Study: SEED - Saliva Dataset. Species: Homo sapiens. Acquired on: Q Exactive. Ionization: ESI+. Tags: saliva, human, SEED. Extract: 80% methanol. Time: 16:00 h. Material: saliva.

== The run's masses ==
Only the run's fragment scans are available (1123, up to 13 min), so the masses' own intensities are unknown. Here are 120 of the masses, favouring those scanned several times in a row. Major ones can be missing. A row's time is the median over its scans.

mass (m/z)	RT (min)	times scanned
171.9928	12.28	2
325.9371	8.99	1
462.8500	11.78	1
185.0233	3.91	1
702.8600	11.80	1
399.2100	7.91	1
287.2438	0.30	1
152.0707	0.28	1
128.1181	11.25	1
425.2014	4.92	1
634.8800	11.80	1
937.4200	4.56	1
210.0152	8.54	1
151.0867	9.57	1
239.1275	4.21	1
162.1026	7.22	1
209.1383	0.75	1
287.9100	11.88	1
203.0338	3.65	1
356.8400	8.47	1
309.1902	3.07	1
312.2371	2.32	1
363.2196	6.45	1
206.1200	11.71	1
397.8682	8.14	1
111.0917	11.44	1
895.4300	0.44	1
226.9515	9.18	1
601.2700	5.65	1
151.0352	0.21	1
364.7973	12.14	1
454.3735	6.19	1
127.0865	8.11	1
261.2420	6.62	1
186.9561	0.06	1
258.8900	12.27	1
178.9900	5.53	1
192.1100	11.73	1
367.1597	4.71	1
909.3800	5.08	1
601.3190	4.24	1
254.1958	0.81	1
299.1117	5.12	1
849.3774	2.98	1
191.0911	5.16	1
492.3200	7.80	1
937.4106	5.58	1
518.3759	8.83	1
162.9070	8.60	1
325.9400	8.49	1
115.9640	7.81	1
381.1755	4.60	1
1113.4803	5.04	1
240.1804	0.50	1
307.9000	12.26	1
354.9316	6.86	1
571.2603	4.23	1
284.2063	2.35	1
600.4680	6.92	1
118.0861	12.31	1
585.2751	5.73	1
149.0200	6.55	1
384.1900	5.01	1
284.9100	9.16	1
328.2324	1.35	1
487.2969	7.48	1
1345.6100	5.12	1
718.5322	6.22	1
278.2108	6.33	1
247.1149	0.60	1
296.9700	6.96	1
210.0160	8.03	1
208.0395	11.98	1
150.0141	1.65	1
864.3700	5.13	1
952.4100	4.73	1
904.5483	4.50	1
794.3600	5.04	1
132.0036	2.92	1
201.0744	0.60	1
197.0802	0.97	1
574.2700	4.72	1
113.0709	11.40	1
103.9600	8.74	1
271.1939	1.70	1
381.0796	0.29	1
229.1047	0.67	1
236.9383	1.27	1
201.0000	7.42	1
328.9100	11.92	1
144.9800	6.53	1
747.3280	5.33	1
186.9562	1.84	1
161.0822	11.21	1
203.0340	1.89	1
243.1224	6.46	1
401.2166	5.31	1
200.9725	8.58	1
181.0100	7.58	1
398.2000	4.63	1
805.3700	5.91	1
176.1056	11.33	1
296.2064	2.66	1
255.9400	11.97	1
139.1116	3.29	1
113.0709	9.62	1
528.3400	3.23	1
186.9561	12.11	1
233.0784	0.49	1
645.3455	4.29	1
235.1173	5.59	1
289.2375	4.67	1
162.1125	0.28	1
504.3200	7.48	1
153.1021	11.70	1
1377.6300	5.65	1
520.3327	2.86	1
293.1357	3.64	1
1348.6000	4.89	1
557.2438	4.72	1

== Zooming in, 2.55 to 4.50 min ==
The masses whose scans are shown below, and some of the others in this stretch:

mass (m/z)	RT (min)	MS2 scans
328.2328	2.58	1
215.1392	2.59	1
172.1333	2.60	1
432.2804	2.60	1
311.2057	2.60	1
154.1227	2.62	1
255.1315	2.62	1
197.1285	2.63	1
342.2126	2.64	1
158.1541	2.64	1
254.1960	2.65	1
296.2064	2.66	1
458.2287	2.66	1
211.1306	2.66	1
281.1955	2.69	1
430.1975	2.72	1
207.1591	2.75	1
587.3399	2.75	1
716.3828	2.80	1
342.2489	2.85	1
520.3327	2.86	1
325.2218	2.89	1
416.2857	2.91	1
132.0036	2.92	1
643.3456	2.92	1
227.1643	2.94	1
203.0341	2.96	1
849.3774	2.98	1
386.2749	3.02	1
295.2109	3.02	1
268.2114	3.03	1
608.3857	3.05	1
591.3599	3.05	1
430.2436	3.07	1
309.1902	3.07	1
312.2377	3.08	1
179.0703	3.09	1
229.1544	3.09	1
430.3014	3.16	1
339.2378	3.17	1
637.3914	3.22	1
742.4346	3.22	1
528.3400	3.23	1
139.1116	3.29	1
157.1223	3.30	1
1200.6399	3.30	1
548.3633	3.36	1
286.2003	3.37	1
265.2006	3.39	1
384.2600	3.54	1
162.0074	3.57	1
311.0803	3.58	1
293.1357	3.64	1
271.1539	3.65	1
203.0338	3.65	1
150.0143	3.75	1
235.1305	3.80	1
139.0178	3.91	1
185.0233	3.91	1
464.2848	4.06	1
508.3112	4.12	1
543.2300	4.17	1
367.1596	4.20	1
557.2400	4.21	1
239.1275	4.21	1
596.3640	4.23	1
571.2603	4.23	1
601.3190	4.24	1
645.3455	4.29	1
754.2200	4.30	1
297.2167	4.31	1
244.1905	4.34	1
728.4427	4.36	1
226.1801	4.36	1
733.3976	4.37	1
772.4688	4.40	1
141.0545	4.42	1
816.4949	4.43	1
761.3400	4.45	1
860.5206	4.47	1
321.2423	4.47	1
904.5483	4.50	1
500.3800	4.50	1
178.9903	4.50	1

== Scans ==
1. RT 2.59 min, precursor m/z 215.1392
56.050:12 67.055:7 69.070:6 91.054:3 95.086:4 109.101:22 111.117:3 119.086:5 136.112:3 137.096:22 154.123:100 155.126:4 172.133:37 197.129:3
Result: Likely Dethiobiotin, CC1NC(=O)NC1CCCCCC(=O)O (C10H18N2O3, [M+H]+).
Peaks: 56.050 C3H6N+; 67.055 C5H7+; 69.070 C5H9+; 109.101 C8H13+; 119.086 C9H11+; 137.096 C9H13O+ (CH6N2O2 lost); 154.123 C9H16NO+ (CH3NO2 lost); 172.133 C9H18NO2+ (HNCO lost)
Possible structures for C10H18N2O3 [M+H]+ (probability): Dethiobiotin, CC1NC(=O)NC1CCCCCC(=O)O, p=0.78; other, p=0.22

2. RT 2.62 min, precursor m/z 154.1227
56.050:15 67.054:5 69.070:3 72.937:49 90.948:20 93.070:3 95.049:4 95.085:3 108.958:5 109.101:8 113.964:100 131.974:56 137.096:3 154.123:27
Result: Composition C9H16NO+; not identified further. Much of the strong signal is not assigned to this ion.

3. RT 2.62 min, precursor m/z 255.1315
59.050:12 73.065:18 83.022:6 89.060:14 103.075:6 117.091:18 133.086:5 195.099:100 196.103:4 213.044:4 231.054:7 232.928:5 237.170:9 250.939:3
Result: Best ion formula, uncertain: C10H20N2NaO4+.
Peaks: 59.050 C3H7O+; 73.065 C4H9O+; 89.060 C4H9O2+; 103.075 C5H11O2+; 117.091 C6H13O2+; 133.086 C6H13O3+; 195.099 C9H16NaO3+ (CH4N2O lost)

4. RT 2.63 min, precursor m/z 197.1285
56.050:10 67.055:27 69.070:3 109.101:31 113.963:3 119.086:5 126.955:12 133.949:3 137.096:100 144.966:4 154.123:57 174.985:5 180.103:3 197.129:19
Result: Appears at about the same time as scan 1, and together they fit one molecule, C10H18N2O3, as [M+H]+ there and [M+H-H2O]+ here. That would make the ion C10H17N2O2+.
Peaks: 56.050 C3H6N+; 67.055 C5H7+; 109.101 C8H13+ (C2H4N2O2 lost); 119.086 C9H11+ (CH6N2O2 lost); 137.096 C9H13O+ (CH4N2O lost); 154.123 C9H16NO+ (HNCO lost); 197.129 precursor

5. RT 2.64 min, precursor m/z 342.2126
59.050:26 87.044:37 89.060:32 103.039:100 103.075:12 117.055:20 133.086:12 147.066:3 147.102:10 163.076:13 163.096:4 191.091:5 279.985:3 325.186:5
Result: Ion C14H32NO8+, likely [M+NH4]+ of C14H28O8; structure open.
Peaks: 59.050 C3H7O+; 87.044 C4H7O2+; 89.060 C4H9O2+; 103.039 C4H7O3+; 103.075 C5H11O2+; 117.055 C5H9O3+; 133.086 C6H13O3+; 147.102 C7H15O3+; 163.076 C10H11O2+; 325.186 C14H29O8+ (NH3 lost)
Possible structures for C14H28O8 [M+NH4]+ (probability): COCCOCCOCCOCCOCCOCC(=O)OC, p=0.19; formylmethyl hexaethylene glycol, O=CCOCCOCCOCCOCCOCCOCCO, p=0.04; COC(=O)CCOCCOCCOCCOCCOCCO, p=0.04; other, p=0.73

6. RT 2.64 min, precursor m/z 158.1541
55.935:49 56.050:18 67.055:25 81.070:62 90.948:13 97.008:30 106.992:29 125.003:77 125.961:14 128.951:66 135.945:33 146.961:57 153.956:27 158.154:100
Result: Composition C9H20NO+; not identified further. This scan alone may not settle the call. Much of the strong signal is not assigned to this ion.

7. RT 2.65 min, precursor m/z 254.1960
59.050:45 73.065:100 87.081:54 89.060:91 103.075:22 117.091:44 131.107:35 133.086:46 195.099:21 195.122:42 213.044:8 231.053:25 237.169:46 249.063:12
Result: Ion C11H28NO5+, likely [M+NH4]+ of C11H24O5; structure open. Likely class: Organooxygen compounds.
Peaks: 59.050 C3H7O+; 73.065 C4H9O+; 87.081 C5H11O+; 89.060 C4H9O2+; 103.075 C5H11O2+; 117.091 C6H13O2+; 131.107 C7H15O2+; 133.086 C6H13O3+; 195.122 C8H19O5+ (C3H9N lost); 237.169 C11H25O5+ (NH3 lost)

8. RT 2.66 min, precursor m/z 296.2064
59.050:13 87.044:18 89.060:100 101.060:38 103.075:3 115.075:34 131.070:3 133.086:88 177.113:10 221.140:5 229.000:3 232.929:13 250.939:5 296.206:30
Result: Composition C13H30NO6+; not identified further.
Peaks: 59.050 C3H7O+; 87.044 C4H7O2+; 89.060 C4H9O2+; 101.060 C5H9O2+; 115.075 C6H11O2+; 133.086 C6H13O3+; 177.113 C8H17O4+; 296.206 precursor

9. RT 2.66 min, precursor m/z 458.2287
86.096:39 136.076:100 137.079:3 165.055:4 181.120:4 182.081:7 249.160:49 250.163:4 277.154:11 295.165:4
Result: Ion C24H32N3O6+, likely [M+H]+ of C24H31N3O6; structure open. Likely class: Polypeptides.
Peaks: 86.096 C5H12N+; 136.076 C8H10NO+; 165.055 C9H9O3+; 182.081 C9H12NO3+; 249.160 C14H21N2O2+; 277.154 C15H21N2O3+; 295.165 C15H23N2O4+
Possible structures for C24H31N3O6 [M+H]+ (probability): Tyr-Leu-Tyr, CC(C)CC(NC(=O)C(N)Cc1ccc(O)cc1)C(=O)NC(Cc1ccc(O)cc1)C(=O)O, p=0.45; other, p=0.55

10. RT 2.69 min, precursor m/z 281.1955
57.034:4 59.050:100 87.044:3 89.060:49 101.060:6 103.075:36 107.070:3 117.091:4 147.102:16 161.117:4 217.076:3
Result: Ion C13H29O6+, likely [M+H]+ of C13H28O6; structure open. Likely class: Organooxygen compounds.
Peaks: 59.050 C3H7O+; 89.060 C4H9O2+; 101.060 C5H9O2+; 103.075 C5H11O2+; 117.091 C6H13O2+; 147.102 C7H15O3+

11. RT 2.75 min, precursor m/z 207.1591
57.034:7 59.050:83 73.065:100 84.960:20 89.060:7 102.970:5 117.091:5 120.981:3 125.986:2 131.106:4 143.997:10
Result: Ion C10H23O4+, likely [M+H]+ of C10H22O4; structure open. Likely class: Organooxygen compounds.
Peaks: 57.034 C3H5O+; 59.050 C3H7O+; 73.065 C4H9O+; 89.060 C4H9O2+; 117.091 C6H13O2+ (C4H10O2 lost)
Possible structures for C10H22O4 [M+H]+ (probability): 3-[3-(3-methoxypropoxy)propoxy]propan-1-ol, COCCCOCCCOCCCO, p=0.18; COCC(C)OCC(C)OCC(C)O, p=0.12; other, p=0.70

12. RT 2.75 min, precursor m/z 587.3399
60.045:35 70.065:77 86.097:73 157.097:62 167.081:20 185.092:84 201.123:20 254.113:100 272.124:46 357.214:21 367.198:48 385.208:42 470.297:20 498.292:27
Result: Ion C26H47N6O9+, likely [M+H]+ of C26H46N6O9; structure open. Likely class: Polypeptides.
Peaks: 60.045 C2H6NO+; 70.065 C4H8N+; 86.097 C5H12N+; 157.097 C7H13N2O2+; 167.081 C8H11N2O2+; 185.092 C8H13N2O3+; 201.123 C9H17N2O3+; 254.113 C11H16N3O4+; 272.124 C11H18N3O5+; 357.214 C16H29N4O5+; 367.198 C17H27N4O5+; 385.208 C17H29N4O6+; 470.297 C22H40N5O6+; 498.292 C23H40N5O7+ (C3H7NO2 lost)

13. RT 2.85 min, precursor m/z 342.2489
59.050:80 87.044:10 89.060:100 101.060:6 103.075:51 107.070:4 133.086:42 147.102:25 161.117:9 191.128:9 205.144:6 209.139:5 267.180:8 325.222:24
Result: Ion C15H36NO7+, likely [M+NH4]+ of C15H32O7; structure open. Likely class: Organooxygen compounds.
Peaks: 59.050 C3H7O+; 87.044 C4H7O2+; 89.060 C4H9O2+; 101.060 C5H9O2+; 103.075 C5H11O2+; 133.086 C6H13O3+; 147.102 C7H15O3+; 161.117 C8H17O3+; 209.139 C9H21O5+; 267.180 C12H27O6+ (C3H9NO lost); 325.222 C15H33O7+ (NH3 lost)
Possible structures for C15H32O7 [M+NH4]+ (probability): CCOCCOCCOCCOCCOCCOCCOC, p=0.11; COCCOCCCOCCOCCOCCOCCOC (in silico), p=0.08; OCCCOCCCOCCCOCCOCCOCCO (in silico), p=0.03; other, p=0.78

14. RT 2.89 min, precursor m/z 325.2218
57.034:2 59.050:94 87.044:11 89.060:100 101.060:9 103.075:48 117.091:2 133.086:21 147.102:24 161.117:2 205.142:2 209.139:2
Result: Comes out with scan 13, and together they fit one molecule, C15H32O7, as [M+NH4]+ there and [M+H]+ here. So this ion is probably C15H33O7+.
Peaks: 59.050 C3H7O+; 87.044 C4H7O2+; 89.060 C4H9O2+; 101.060 C5H9O2+; 103.075 C5H11O2+; 133.086 C6H13O3+; 147.102 C7H15O3+
Possible structures for C15H32O7 [M+H]+ (probability): OCCCOCCCOCCCOCCOCCOCCO (in silico), p=0.06; CCOCCOCCOCCOCCOCCOCCOC, p=0.05; COCCOCCCOCCOCCOCCOCCOC (in silico), p=0.03; other, p=0.86

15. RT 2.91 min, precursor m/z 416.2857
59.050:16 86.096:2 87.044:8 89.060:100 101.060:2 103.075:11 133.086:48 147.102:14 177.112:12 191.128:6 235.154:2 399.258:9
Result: Ion C18H42NO9+, likely [M+NH4]+ of C18H38O9; structure open. Likely class: Organooxygen compounds.
Peaks: 59.050 C3H7O+; 87.044 C4H7O2+; 89.060 C4H9O2+; 103.075 C5H11O2+; 133.086 C6H13O3+; 147.102 C7H15O3+; 177.112 C8H17O4+; 191.128 C9H19O4+; 399.258 C18H39O9+ (NH3 lost)
Possible structures for C18H38O9 [M+NH4]+ (probability): CC(O)COC(C)COCCOCCOCCOCCOCCOCCO (in silico), p=0.13; COCCOCCOCCOCCOCCOCCOCCOCCCO, p=0.05; COCCOCCOCCOCCOCCOCCOCCOCCOC, p=0.05; CC(CO)OCC(C)OCCOCCOCCOCCOCCOCCO (in silico), p=0.03; other, p=0.74

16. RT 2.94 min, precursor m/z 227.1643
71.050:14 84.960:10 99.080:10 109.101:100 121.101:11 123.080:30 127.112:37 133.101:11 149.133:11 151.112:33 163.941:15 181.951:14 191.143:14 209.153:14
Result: Composition C13H23O3+; not identified further.
Peaks: 71.050 C4H7O+; 99.080 C6H11O+; 109.101 C8H13+; 121.101 C9H13+; 123.080 C8H11O+; 127.112 C8H15O+; 133.101 C10H13+; 149.133 C11H17+ (C2H6O3 lost); 151.112 C10H15O+ (C3H8O2 lost); 191.143 C13H19O+ (2 H2O lost); 209.153 C13H21O2+ (H2O lost)

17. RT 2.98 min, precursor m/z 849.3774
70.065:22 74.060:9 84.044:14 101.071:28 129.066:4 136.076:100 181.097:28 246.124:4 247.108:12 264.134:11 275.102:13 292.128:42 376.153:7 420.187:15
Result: Composition C41H53N8O12+; not identified further. Likely class: Polypeptides.
Peaks: 70.065 C4H8N+; 74.060 C3H8NO+; 84.044 C4H6NO+; 101.071 C4H9N2O+; 136.076 C8H10NO+; 181.097 C9H13N2O2+; 246.124 C13H16N3O2+; 247.108 C13H15N2O3+; 264.134 C13H18N3O3+; 275.102 C14H15N2O4+; 292.128 C14H18N3O4+

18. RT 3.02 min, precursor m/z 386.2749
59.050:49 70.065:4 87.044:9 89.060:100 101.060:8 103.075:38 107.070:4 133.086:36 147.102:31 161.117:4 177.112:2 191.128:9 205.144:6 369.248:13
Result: Ion C17H40NO8+, likely [M+NH4]+ of C17H36O8; structure open. Likely class: Organooxygen compounds.
Peaks: 59.050 C3H7O+; 87.044 C4H7O2+; 89.060 C4H9O2+; 101.060 C5H9O2+; 103.075 C5H11O2+; 133.086 C6H13O3+; 147.102 C7H15O3+; 191.128 C9H19O4+; 205.144 C10H21O4+; 369.248 C17H37O8+ (NH3 lost)

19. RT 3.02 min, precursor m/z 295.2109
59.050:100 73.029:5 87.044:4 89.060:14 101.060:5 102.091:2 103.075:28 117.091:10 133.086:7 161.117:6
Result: Ion C14H31O6+, likely [M+H]+ of C14H30O6; structure open. Likely class: Organooxygen compounds.
Peaks: 59.050 C3H7O+; 73.029 C3H5O2+; 87.044 C4H7O2+; 89.060 C4H9O2+; 101.060 C5H9O2+; 103.075 C5H11O2+; 117.091 C6H13O2+; 133.086 C6H13O3+; 161.117 C8H17O3+
Possible structures for C14H30O6 [M+H]+ (probability): COCCOCCCOCCCOCCOCCOC (in silico), p=0.08; CC(O)COCC(C)OCCOC(C)COCC(C)O, p=0.06; CC(O)COC(C)COCCOCC(C)OCC(C)O, p=0.05; OCCCOCCCOCCCOCCOCCCO (in silico), p=0.03; other, p=0.78

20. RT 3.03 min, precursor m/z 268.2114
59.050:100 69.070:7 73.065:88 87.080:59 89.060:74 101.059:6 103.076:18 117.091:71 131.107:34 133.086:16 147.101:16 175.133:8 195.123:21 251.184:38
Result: Ion C12H30NO5+, likely [M+NH4]+ of C12H26O5; structure open. Likely class: Organooxygen compounds.
Peaks: 59.050 C3H7O+; 69.070 C5H9+; 73.065 C4H9O+; 87.080 C5H11O+; 89.060 C4H9O2+; 101.059 C5H9O2+; 103.076 C5H11O2+; 117.091 C6H13O2+; 131.107 C7H15O2+; 133.086 C6H13O3+; 147.101 C7H15O3+; 175.133 C9H19O3+; 195.123 C8H19O5+ (C4H11N lost); 251.184 C12H27O5+ (NH3 lost)

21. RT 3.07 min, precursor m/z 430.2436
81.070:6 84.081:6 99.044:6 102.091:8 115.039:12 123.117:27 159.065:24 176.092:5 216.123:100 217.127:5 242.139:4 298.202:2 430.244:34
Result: Composition C21H36NO8+; not identified further. Likely class: Carboxylic acids and derivatives.
Peaks: 81.070 C6H9+; 84.081 C5H10N+; 99.044 C5H7O2+; 102.091 C5H12NO+; 115.039 C5H7O3+; 123.117 C9H15+; 159.065 C7H11O4+; 176.092 C7H14NO4+; 216.123 C10H18NO4+; 242.139 C12H20NO4+; 430.244 precursor

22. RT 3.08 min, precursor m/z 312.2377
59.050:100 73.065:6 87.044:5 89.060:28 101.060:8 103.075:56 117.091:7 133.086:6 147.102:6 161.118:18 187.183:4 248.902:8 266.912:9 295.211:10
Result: Elutes with scan 19, and together they fit one molecule, C14H30O6, as [M+H]+ there and [M+NH4]+ here. That would make the ion C14H34NO6+.
Peaks: 59.050 C3H7O+; 73.065 C4H9O+; 87.044 C4H7O2+; 89.060 C4H9O2+; 101.060 C5H9O2+; 103.075 C5H11O2+; 117.091 C6H13O2+; 133.086 C6H13O3+; 147.102 C7H15O3+; 161.118 C8H17O3+; 295.211 C14H31O6+ (NH3 lost)
Possible structures for C14H30O6 [M+NH4]+ (probability): COCCOCCCOCCCOCCOCCOC (in silico), p=0.20; other, p=0.80

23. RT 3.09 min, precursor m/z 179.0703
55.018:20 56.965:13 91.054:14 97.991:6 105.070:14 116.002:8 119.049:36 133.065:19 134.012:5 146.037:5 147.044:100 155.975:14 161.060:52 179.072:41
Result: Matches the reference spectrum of Coniferyl aldehyde. Formula C10H10O3, ion [M+H]+, structure COc1cc(C=CC=O)ccc1O. Compound class: Phenols.
Peaks: 55.018 C3H3O+; 91.054 C7H7+ benzyl/tropylium; 105.070 C8H9+ (C2H2O3 lost); 119.049 C8H7O+ (C2H4O2 lost); 133.065 C9H9O+ (CH2O2 lost); 147.044 C9H7O2+ coumaroyl acylium; 161.060 C10H9O2+ (H2O lost); 179.072 precursor

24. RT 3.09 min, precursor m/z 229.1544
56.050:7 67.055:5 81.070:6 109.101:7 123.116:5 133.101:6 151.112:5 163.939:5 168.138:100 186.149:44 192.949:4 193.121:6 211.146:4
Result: Ion C11H21N2O3+, likely [M+H]+ of C11H20N2O3; structure open.
Peaks: 56.050 C3H6N+; 67.055 C5H7+; 81.070 C6H9+; 109.101 C8H13+; 133.101 C10H13+; 151.112 C10H15O+ (CH6N2O2 lost); 168.138 C10H18NO+ (CH3NO2 lost); 186.149 C10H20NO2+ (HNCO lost)

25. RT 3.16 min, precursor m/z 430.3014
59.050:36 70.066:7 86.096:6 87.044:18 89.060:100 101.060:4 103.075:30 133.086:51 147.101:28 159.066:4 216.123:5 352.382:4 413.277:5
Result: Ion C19H44NO9+, likely [M+NH4]+ of C19H40O9; structure open. Likely class: Organooxygen compounds.
Peaks: 59.050 C3H7O+; 87.044 C4H7O2+; 89.060 C4H9O2+; 103.075 C5H11O2+; 133.086 C6H13O3+; 147.101 C7H15O3+; 159.066 C7H11O4+; 216.123 C10H18NO4+

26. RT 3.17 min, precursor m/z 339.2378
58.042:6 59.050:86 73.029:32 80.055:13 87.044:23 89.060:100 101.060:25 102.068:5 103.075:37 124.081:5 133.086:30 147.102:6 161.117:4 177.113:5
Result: Ion C16H35O7+, likely [M+H]+ of C16H34O7; structure open. Likely class: Organooxygen compounds.
Peaks: 59.050 C3H7O+; 73.029 C3H5O2+; 87.044 C4H7O2+; 89.060 C4H9O2+; 101.060 C5H9O2+; 103.075 C5H11O2+; 133.086 C6H13O3+; 147.102 C7H15O3+; 161.117 C8H17O3+

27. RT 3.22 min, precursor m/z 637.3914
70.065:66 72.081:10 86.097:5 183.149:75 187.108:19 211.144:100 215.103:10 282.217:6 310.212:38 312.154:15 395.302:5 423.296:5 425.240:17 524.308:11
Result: Ion C31H53N6O8+, likely [M+H]+ of C31H52N6O8; structure open.
Peaks: 70.065 C4H8N+; 72.081 C4H10N+; 86.097 C5H12N+; 183.149 C10H19N2O+; 187.108 C8H15N2O3+; 211.144 C11H19N2O2+; 215.103 C9H15N2O4+; 282.217 C15H28N3O2+; 310.212 C16H28N3O3+; 425.240 C20H33N4O6+; 524.308 C25H42N5O7+

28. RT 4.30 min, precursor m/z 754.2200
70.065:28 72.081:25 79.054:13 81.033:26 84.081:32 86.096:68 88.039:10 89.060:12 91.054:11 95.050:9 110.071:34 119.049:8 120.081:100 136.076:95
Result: Small ions: 136.076 C8H10NO+, 120.081 C8H10N+, 110.071 C5H8N3+, 95.050 C6H7O+, 91.054 C7H7+, 89.060 C4H9O2+, 88.039 C3H6NO2+, 86.096 C5H12N+, 84.081 C5H10N+, 81.033 C5H5O+, 79.054 C6H7+, 72.081 C4H10N+, 70.065 C4H8N+. Often a marker: 136.076 (tyrosine immonium), 120.081 (phenylalanine immonium), 110.071 (histidine immonium); isomers are possible. No confident formula. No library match.

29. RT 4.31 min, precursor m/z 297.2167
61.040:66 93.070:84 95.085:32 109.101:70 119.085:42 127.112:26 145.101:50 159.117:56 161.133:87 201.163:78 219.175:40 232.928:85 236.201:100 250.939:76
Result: Best ion formula, uncertain: C16H29N2O3+. This scan alone may not settle the call.
Peaks: 93.070 C7H9+; 95.085 C7H11+; 109.101 C8H13+; 119.085 C9H11+; 127.112 C8H15O+; 145.101 C11H13+; 159.117 C12H15+; 161.133 C12H17+; 201.163 C15H21+; 219.175 C15H23O+ (CH6N2O2 lost); 236.201 C15H26NO+ (CH3NO2 lost)

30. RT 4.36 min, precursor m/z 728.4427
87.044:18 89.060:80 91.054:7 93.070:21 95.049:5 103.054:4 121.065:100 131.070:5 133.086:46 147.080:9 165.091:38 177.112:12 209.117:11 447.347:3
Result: [M+NH4]+ of C34H62O15; best candidate, uncertain: OCCOCCOCCOCCOCCOCCOCCOCCOCCOCCOCCOCCOCCOCCOc1ccccc1. Likely class: Phenol ethers.
Peaks: 87.044 C4H7O2+; 89.060 C4H9O2+; 91.054 C7H7+; 93.070 C7H9+; 95.049 C6H7O+; 121.065 C8H9O+; 131.070 C6H11O3+; 133.086 C6H13O3+; 147.080 C10H11O+; 165.091 C10H13O2+; 177.112 C8H17O4+; 209.117 C12H17O3+
Possible structures for C34H62O15 [M+NH4]+ (probability): OCCOCCOCCOCCOCCOCCOCCOCCOCCOCCOCCOCCOCCOCCOc1ccccc1, p=0.64; other, p=0.36

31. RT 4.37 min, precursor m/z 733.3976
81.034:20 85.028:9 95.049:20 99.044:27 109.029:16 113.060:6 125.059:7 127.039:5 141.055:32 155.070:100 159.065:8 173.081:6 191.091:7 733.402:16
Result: Elutes with scan 30, and the two masses fit one molecule, C34H62O15, as [M+NH4]+ there and [M+Na]+ here. [M+Na]+ of C34H62O15; best candidate, uncertain: OCCOCCOCCOCCOCCOCCOCCOCCOCCOCCOCCOCCOCCOCCOc1ccccc1. Likely class: Phenol ethers. This ion alone may not settle the call.
Peaks: 81.034 C5H5O+; 85.028 C4H5O2+; 95.049 C6H7O+; 99.044 C5H7O2+; 109.029 C6H5O2+; 113.060 C6H9O2+; 125.059 C7H9O2+; 127.039 C6H7O3+; 141.055 C7H9O3+; 155.070 C8H11O3+; 159.065 C7H11O4+; 173.081 C8H13O4+; 191.091 C8H15O5+; 733.402 precursor

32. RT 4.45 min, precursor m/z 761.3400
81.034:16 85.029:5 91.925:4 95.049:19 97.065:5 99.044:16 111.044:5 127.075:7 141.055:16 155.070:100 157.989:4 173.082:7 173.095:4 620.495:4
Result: Small ions: 155.070 C8H11O3+, 141.055 C7H9O3+, 127.075 C7H11O2+, 111.044 C6H7O2+, 99.044 C5H7O2+, 95.049 C6H7O+, 81.034 C5H5O+. No confident formula. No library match.

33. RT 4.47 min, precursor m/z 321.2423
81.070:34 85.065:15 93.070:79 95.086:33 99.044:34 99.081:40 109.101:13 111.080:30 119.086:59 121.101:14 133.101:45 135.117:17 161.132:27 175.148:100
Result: Best ion formula, uncertain: C20H33O3+. This spectrum alone may not be enough to confirm it.
Peaks: 81.070 C6H9+; 85.065 C5H9O+; 93.070 C7H9+; 95.086 C7H11+; 99.044 C5H7O2+; 99.081 C6H11O+; 109.101 C8H13+; 111.080 C7H11O+; 119.086 C9H11+; 121.101 C9H13+; 133.101 C10H13+; 135.117 C10H15+; 161.132 C12H17+; 175.148 C13H19+

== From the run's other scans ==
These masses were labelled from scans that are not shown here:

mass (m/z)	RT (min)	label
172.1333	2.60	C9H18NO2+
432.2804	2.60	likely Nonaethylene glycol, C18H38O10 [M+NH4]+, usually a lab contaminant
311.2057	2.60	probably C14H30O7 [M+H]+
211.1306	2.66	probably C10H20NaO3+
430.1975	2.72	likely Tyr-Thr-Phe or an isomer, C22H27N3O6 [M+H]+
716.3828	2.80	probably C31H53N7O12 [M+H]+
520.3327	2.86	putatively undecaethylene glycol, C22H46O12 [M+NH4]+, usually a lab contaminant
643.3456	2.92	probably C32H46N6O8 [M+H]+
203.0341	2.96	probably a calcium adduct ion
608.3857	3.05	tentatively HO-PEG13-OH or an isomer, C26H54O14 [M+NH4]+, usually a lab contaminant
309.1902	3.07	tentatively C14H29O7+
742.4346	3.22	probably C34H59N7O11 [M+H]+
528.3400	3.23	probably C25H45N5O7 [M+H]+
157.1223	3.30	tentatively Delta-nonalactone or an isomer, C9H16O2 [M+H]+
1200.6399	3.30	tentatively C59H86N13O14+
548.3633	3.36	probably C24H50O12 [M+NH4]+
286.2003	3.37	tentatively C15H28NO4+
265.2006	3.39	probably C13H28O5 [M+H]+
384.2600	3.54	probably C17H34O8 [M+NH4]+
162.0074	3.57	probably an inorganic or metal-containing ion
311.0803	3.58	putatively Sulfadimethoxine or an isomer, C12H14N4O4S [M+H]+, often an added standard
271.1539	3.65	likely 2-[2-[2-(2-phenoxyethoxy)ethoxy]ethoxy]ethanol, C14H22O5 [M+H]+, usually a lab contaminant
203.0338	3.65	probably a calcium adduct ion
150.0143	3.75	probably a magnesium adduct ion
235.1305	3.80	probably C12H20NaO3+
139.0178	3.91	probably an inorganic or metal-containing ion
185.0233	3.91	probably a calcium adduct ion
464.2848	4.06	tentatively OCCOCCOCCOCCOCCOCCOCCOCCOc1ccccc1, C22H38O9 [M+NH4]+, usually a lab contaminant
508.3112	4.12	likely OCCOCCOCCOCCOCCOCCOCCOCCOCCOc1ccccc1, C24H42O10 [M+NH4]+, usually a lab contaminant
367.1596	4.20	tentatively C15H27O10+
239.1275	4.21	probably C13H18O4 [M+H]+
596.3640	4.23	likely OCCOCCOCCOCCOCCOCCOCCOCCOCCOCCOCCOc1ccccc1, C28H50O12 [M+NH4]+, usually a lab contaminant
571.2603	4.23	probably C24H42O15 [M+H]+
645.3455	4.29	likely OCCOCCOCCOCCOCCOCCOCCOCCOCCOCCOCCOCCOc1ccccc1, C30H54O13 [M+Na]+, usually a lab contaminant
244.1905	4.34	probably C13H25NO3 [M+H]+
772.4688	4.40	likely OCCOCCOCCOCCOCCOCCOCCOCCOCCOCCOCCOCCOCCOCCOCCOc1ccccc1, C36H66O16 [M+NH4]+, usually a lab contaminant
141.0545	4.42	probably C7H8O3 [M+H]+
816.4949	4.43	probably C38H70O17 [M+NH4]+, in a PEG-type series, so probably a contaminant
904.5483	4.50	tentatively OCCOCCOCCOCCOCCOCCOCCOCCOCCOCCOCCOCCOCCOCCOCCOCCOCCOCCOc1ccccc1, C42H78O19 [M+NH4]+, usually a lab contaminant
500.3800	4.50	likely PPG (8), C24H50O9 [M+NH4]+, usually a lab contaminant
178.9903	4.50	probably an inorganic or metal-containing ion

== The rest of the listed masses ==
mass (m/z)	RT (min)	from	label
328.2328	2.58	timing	probably [M+NH4]+ of the molecule that gives 311.2057 (C14H30O7)
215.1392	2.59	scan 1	likely Dethiobiotin, C10H18N2O3 [M+H]+
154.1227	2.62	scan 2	probably C9H16NO+ (the spectrum may be mixed)
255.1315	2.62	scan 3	tentatively C10H20N2NaO4+
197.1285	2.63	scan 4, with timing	probably [M+H-H2O]+ of the molecule that gives 215.1392 (likely Dethiobiotin)
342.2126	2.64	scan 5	probably C14H28O8 [M+NH4]+
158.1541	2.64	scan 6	probably C9H20NO+ (the spectrum may be mixed)
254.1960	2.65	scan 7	probably C11H24O5 [M+NH4]+
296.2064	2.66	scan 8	C13H30NO6+
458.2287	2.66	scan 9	probably C24H31N3O6 [M+H]+
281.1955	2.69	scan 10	probably C13H28O6 [M+H]+
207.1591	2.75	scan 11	probably C10H22O4 [M+H]+
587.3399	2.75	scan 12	probably C26H46N6O9 [M+H]+
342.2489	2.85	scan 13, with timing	probably [M+NH4]+ of the molecule that gives 325.2218 (C15H32O7)
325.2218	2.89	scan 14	probably C15H32O7 [M+H]+
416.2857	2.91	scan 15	probably C18H38O9 [M+NH4]+
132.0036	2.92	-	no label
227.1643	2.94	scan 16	C13H23O3+
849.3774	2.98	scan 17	C41H53N8O12+
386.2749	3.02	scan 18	probably C17H36O8 [M+NH4]+
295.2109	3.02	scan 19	probably C14H30O6 [M+H]+
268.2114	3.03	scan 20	probably C12H26O5 [M+NH4]+
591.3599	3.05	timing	probably [M+H]+ of the molecule that gives 608.3857 (tentatively HO-PEG13-OH or an isomer), usually a lab contaminant
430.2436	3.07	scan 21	C21H36NO8+
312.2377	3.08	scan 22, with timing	probably [M+NH4]+ of the molecule that gives 295.2109 (C14H30O6)
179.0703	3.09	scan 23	putatively Coniferyl aldehyde, C10H10O3 [M+H]+
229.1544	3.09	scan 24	probably C11H20N2O3 [M+H]+
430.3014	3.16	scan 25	probably C19H40O9 [M+NH4]+
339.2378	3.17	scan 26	probably C16H34O7 [M+H]+
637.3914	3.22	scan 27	probably C31H52N6O8 [M+H]+
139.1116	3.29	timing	probably [M+H-H2O]+ of the molecule that gives 157.1223 (tentatively Delta-nonalactone or an isomer)
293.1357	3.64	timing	probably [M+Na]+ of the molecule that gives 271.1539 (C14H22O5), usually a lab contaminant
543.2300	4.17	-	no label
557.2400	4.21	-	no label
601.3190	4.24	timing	probably [M+Na]+ of the molecule that gives 596.3640 (likely OCCOCCOCCOCCOCCOCCOCCOCCOCCOCCOCCOc1ccccc1), usually a lab contaminant
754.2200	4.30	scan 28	no label
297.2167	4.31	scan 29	tentatively C16H29N2O3+
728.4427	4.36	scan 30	tentatively OCCOCCOCCOCCOCCOCCOCCOCCOCCOCCOCCOCCOCCOCCOc1ccccc1, C34H62O15 [M+NH4]+, usually a lab contaminant
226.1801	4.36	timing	probably [M+H-H2O]+ of the molecule that gives 244.1905 (C13H25NO3)
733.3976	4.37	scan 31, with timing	probably [M+Na]+ of the molecule that gives 728.4427 (C34H62O15), usually a lab contaminant
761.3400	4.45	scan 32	no label
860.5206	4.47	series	likely an ethoxylated polymer, one of a series with steps of C2H4O
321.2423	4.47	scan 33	tentatively C20H33O3+

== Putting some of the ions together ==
- At 2.59 min, 2 masses probably come from one molecule, likely Dethiobiotin (C10H18N2O3): 215.1392 [M+H]+ and 197.1285 [M+H-H2O]+.
- At 2.60 min, 2 masses probably come from one molecule, C14H30O7: 311.2057 [M+H]+ and 328.2328 [M+NH4]+.
- At 2.89 min, 2 masses probably come from one molecule, C15H32O7: 325.2218 [M+H]+ and 342.2489 [M+NH4]+.
- At 3.02 min, 2 masses probably come from one molecule, C14H30O6: 295.2109 [M+H]+ and 312.2377 [M+NH4]+.
- At 3.05 min, 2 masses probably come from one molecule, tentatively HO-PEG13-OH or an isomer (C26H54O14), usually a lab contaminant: 608.3857 [M+NH4]+ and 591.3599 [M+H]+.
- At 3.30 min, 2 masses probably come from one molecule, tentatively Delta-nonalactone or an isomer (C9H16O2): 157.1223 [M+H]+ and 139.1116 [M+H-H2O]+.
- At 3.65 min, 2 masses probably come from one molecule, likely 2-[2-[2-(2-phenoxyethoxy)ethoxy]ethoxy]ethanol (C14H22O5), usually a lab contaminant: 271.1539 [M+H]+ and 293.1357 [M+Na]+.
- At 4.23 min, 2 masses probably come from one molecule, likely OCCOCCOCCOCCOCCOCCOCCOCCOCCOCCOCCOc1ccccc1 (C28H50O12), usually a lab contaminant: 596.3640 [M+NH4]+ and 601.3190 [M+Na]+.
- At 4.34 min, 2 masses probably come from one molecule, C13H25NO3: 244.1905 [M+H]+ and 226.1801 [M+H-H2O]+.
- At 4.36 min, 2 masses probably come from one molecule, tentatively OCCOCCOCCOCCOCCOCCOCCOCCOCCOCCOCCOCCOCCOCCOc1ccccc1 (C34H62O15), usually a lab contaminant: 728.4427 [M+NH4]+ and 733.3976 [M+Na]+.